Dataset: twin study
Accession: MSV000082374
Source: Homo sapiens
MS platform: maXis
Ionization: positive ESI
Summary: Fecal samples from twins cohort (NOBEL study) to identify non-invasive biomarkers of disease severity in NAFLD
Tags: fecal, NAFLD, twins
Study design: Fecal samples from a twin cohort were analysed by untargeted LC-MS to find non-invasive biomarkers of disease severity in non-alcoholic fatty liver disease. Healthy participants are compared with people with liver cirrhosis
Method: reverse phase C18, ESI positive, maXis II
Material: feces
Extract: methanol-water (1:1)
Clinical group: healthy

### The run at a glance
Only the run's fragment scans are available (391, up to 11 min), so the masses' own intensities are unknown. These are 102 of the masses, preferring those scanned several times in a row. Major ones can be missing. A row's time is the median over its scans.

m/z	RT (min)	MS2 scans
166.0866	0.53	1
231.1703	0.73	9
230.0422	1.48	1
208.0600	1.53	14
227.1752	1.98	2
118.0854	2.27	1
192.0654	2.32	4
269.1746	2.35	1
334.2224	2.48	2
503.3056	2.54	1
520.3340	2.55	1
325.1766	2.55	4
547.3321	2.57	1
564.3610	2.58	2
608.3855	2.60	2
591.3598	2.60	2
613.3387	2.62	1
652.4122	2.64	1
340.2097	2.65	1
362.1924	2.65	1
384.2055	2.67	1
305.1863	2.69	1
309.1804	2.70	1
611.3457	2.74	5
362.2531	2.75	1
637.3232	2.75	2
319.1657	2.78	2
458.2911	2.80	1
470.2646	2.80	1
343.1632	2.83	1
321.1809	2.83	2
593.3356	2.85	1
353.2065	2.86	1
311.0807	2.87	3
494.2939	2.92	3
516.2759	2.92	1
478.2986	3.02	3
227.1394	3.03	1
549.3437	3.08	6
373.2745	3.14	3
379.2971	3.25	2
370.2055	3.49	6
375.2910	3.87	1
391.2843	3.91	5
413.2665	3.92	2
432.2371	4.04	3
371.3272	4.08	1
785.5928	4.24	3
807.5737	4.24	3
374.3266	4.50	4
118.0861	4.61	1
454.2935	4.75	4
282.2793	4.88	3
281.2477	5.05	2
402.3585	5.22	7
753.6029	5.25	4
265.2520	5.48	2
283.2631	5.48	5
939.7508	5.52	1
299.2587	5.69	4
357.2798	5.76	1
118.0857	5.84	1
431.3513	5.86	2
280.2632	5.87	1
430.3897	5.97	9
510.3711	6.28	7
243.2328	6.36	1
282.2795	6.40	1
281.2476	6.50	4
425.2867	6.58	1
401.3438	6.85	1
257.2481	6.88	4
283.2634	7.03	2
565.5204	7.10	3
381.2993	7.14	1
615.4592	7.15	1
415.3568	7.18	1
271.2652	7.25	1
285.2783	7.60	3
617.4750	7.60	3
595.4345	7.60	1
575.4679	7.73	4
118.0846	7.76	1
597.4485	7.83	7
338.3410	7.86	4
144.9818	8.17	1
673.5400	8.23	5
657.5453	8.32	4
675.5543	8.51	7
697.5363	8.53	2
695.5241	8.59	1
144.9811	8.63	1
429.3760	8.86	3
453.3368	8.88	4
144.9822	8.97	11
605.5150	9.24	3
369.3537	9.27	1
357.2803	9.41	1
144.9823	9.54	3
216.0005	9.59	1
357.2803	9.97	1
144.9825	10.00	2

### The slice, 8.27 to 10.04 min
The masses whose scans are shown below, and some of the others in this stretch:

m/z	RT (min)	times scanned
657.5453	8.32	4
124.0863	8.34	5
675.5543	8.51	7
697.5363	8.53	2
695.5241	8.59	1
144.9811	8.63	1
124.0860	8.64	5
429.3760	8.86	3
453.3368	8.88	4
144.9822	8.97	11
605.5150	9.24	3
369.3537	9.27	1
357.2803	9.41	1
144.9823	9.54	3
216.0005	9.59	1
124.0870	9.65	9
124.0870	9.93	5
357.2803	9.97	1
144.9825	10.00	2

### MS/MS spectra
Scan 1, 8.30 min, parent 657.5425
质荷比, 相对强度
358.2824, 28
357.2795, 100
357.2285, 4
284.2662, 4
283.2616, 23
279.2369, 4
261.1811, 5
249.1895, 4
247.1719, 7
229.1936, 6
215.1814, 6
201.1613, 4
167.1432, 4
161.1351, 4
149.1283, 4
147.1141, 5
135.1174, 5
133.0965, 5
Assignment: C42H73O5+; most likely C42H72O5 as [M+H]+. No structure assigned. This scan alone may not settle the call. (p = 0.76).
Candidates for C42H72O5 [M+H]+, with the chance of each:
CCCCCCCCC=CCCCCCCCC(=O)OC1CCC2(C)C(C1)CC(O)C1C2CCC2(C)C(C(C)CCC(=O)O)CCC12 (in silico), p=0.10
CCCCCCCCC=CCCCCCCCC(=O)OC1CC2CC(O)CCC2(C)C2CCC3(C)C(C(C)CCC(=O)O)CCC3C12, p=0.03
CCCCCCCCC=CCCCCCCCC(=O)OC1CCC2(C)C(CCC3C2CC(O)C2(C)C(C(C)CCC(=O)O)CCC32)C1, p=0.03
something else, p=0.84
Assigned peaks:
357.2795: C24H37O2+
283.2616: C18H35O2+
229.1936: C17H25+

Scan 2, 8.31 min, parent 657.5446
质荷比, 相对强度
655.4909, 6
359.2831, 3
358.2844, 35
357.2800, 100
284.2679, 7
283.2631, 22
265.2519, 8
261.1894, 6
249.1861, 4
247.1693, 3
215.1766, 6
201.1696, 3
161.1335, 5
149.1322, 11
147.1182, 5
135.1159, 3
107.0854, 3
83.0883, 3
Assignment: Composition C42H73O5+; not identified further. This scan alone may not settle the call.

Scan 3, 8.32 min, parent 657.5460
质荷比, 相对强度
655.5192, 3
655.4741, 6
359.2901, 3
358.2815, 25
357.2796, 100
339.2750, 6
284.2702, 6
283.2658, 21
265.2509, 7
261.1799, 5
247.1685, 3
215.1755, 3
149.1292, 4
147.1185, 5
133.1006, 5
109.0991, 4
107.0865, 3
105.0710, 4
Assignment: C42H73O5+; most likely C42H72O5 as [M+H]+. No structure assigned. This scan alone may not settle the call. (p = 0.76).
Candidates for C42H72O5 [M+H]+, with the chance of each:
CCCCCCCCC=CCCCCCCCC(=O)OC1CCC2(C)C(C1)CC(O)C1C2CCC2(C)C(C(C)CCC(=O)O)CCC12 (in silico), p=0.10
CCCCCCCCC=CCCCCCCCC(=O)OC1CC2CC(O)CCC2(C)C2CCC3(C)C(C(C)CCC(=O)O)CCC3C12, p=0.03
CCCCCCCCC=CCCCCCCCC(=O)OC1CCC2(C)C(CCC3C2CC(O)C2(C)C(C(C)CCC(=O)O)CCC32)C1, p=0.03
something else, p=0.84
Assigned peaks:
357.2796: C24H37O2+
265.2509: C18H33O+
133.1006: C10H13+

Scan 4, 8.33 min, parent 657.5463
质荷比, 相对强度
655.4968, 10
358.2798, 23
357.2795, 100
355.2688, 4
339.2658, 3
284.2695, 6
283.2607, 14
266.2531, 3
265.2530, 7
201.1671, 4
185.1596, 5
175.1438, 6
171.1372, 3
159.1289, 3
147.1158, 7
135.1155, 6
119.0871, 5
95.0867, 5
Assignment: C42H73O5+; most likely C42H72O5 as [M+H]+. No structure assigned. This scan alone may not settle the call. (p = 0.76).
Candidates for C42H72O5 [M+H]+, with the chance of each:
CCCCCCCCC=CCCCCCCCC(=O)OC1CCC2(C)C(C1)CC(O)C1C2CCC2(C)C(C(C)CCC(=O)O)CCC12 (in silico), p=0.10
CCCCCCCCC=CCCCCCCCC(=O)OC1CC2CC(O)CCC2(C)C2CCC3(C)C(C(C)CCC(=O)O)CCC3C12, p=0.03
CCCCCCCCC=CCCCCCCCC(=O)OC1CCC2(C)C(CCC3C2CC(O)C2(C)C(C(C)CCC(=O)O)CCC32)C1, p=0.03
something else, p=0.84
Assigned peaks:
357.2795: C24H37O2+
283.2607: C18H35O2+
265.2530: C18H33O+
147.1158: C11H15+
135.1155: C10H15+

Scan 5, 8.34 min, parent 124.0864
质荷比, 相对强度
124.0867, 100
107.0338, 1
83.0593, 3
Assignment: Composition C6H10N3+; not identified further. This scan alone may not settle the call. (p = 0.97).
Assigned peaks:
124.0867: C6H10N3+ precursor
83.0593: C4H7N2+ loss of C2H3N

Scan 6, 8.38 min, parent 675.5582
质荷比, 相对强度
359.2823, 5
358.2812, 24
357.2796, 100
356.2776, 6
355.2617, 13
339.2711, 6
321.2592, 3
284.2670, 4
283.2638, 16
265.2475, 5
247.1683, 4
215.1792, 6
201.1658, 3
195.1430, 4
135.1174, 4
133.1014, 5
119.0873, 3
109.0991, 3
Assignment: Composition C42H75O6+; not identified further. This scan alone may not settle the call. (p = 0.93).
Assigned peaks:
357.2796: C24H37O2+
355.2617: C24H35O2+
283.2638: C18H35O2+
215.1792: C16H23+
133.1014: C10H13+

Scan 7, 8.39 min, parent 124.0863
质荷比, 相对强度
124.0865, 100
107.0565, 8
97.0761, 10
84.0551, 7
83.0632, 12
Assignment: Composition C6H10N3+; not identified further.

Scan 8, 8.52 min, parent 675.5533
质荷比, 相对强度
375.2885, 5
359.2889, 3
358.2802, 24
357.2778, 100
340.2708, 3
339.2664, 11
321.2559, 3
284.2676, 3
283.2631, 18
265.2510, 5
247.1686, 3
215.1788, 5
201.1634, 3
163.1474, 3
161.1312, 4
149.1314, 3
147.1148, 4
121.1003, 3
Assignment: C42H75O6+; most likely C42H74O6 as [M+H]+. No structure assigned. (p = 0.89). Likely class: Steroids and steroid derivatives.
Candidates for C42H74O6 [M+H]+, with the chance of each:
CCCCCCC(O)CCCCCCCCCCC(=O)OC1CCC2(C)C(CCC3C2CC(O)C2(C)C(C(C)CCC(=O)O)CCC32)C1 (in silico), p=0.08
CCCCCCC(O)CCCCCCCCCCC(=O)OC1CCC2(C)C(C1)CC(O)C1C2CCC2(C)C(C(C)CCC(=O)O)CCC12 (in silico), p=0.06
something else, p=0.86
Assigned peaks:
375.2885: C24H39O3+
357.2778: C24H37O2+
339.2664: C24H35O+
283.2631: C18H35O2+
265.2510: C18H33O+
215.1788: C16H23+

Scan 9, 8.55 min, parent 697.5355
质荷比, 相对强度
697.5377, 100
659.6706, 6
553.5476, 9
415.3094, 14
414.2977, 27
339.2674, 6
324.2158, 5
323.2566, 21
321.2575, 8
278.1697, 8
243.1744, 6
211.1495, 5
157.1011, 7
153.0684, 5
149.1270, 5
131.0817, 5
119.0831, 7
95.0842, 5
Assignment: Comes out with scan 8, and the two masses fit one molecule, C42H74O6, as [M+H]+ there and [M+Na]+ here. From this scan alone: Fragments with one fitting formula: 157.1011 C12H13+, 149.1270 C6H17N2O2+.

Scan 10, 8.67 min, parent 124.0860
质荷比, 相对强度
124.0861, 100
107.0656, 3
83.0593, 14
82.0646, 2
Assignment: Composition C6H10N3+; not identified further. This scan alone may not settle the call. (p = 0.92).
Assigned peaks:
124.0861: C6H10N3+ precursor
83.0593: C4H7N2+ loss of C2H3N
82.0646: C5H8N+ loss of CH2N2

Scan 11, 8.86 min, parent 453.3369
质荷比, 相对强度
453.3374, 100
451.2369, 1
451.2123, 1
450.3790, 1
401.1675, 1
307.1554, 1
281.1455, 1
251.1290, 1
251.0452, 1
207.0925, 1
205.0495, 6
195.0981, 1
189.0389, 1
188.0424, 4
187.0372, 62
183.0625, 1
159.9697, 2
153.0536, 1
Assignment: Tentative composition C30H45O3+. This scan alone may not settle the call. (p = 0.68).
Assigned peaks:
453.3374: C30H45O3+ precursor
187.0372: C11H7O3+

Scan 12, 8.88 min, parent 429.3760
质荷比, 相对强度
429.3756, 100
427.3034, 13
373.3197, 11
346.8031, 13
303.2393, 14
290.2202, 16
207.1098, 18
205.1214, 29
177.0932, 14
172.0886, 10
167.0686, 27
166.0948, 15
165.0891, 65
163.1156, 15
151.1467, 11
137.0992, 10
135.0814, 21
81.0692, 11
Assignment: Fragments with one fitting formula: 81.0692 C6H9+.

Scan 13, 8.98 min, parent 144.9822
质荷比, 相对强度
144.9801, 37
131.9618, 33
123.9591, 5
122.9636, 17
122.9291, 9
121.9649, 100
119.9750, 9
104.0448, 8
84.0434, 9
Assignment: Reads as inorganic or metal-containing ion. (p = 0.80)

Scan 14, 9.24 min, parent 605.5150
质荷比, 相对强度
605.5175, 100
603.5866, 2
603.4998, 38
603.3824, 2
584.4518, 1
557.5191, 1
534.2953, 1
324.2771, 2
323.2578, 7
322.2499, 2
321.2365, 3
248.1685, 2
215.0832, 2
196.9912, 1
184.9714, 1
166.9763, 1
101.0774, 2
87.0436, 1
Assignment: Tentative composition C37H70N2O2P+. This scan alone may not settle the call.

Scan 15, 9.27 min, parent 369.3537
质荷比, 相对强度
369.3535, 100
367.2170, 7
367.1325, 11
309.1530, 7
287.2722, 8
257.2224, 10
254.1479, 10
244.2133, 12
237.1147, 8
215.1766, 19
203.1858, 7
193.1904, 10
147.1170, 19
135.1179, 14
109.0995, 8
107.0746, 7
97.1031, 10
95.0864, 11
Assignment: Fragments with one fitting formula: 147.1170 C11H15+.

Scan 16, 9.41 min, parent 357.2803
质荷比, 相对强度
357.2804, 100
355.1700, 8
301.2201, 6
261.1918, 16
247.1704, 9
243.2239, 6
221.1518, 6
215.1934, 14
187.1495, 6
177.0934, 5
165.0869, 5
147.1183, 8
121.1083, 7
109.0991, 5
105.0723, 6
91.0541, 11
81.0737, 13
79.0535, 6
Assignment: Fragments with one fitting formula: 91.0541 C7H7+, 79.0535 C6H7+. Often a marker: 91.0541 (benzyl or tropylium); isomers are possible.

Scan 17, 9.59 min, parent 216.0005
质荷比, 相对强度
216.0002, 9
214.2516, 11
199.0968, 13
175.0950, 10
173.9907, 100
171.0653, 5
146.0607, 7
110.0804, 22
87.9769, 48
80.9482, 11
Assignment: Tentative composition C8H11BrNO+. This scan alone may not settle the call.

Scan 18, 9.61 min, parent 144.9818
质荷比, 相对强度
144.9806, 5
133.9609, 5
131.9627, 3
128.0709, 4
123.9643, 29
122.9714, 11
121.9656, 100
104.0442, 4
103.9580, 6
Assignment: Reads as inorganic or metal-containing ion. (p = 0.80)

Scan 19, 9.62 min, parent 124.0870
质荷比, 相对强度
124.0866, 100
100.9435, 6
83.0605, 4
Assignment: Tentative composition C6H10N3+. This scan alone may not settle the call.

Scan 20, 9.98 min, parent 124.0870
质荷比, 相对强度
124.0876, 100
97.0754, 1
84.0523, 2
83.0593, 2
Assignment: Composition C6H10N3+; not identified further. (p = 0.99).
Assigned peaks:
124.0876: C6H10N3+ precursor
97.0754: C5H9N2+ loss of HCN
83.0593: C4H7N2+ loss of C2H3N

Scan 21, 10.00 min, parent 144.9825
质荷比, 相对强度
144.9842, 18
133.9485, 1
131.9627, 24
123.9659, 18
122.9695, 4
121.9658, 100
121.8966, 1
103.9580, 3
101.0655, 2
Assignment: Reads as inorganic or metal-containing ion. (p = 0.80)

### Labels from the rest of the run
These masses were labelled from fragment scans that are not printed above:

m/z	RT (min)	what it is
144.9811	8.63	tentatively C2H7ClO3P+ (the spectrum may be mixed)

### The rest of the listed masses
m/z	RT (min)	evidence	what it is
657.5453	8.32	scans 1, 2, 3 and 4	probably C42H72O5 [M+H]+
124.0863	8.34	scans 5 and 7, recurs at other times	probably C6H10N3+ (perhaps background, or a peak's tail)
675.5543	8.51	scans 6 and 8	probably C42H74O6 [M+H]+
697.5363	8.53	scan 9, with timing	probably [M+Na]+ of the molecule that gives 675.5543 (C42H74O6)
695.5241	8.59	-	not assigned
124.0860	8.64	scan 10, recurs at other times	probably C6H10N3+ (perhaps background, or a peak's tail)
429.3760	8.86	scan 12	not assigned
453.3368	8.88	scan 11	tentatively C30H45O3+
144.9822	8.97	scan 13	probably an inorganic or metal-containing ion
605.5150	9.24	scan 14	tentatively C37H70N2O2P+
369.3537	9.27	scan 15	not assigned
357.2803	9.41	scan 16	not assigned
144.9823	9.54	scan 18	probably an inorganic or metal-containing ion
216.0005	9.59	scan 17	tentatively C8H11BrNO+
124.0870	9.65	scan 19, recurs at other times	tentatively C6H10N3+ (perhaps background, or a peak's tail)
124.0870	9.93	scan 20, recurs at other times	C6H10N3+ (perhaps background, or a peak's tail)
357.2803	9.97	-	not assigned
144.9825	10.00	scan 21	probably an inorganic or metal-containing ion

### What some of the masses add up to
- At 8.51 min, 2 masses probably come from one molecule, C42H74O6: 675.5543 [M+H]+ and 697.5363 [M+Na]+.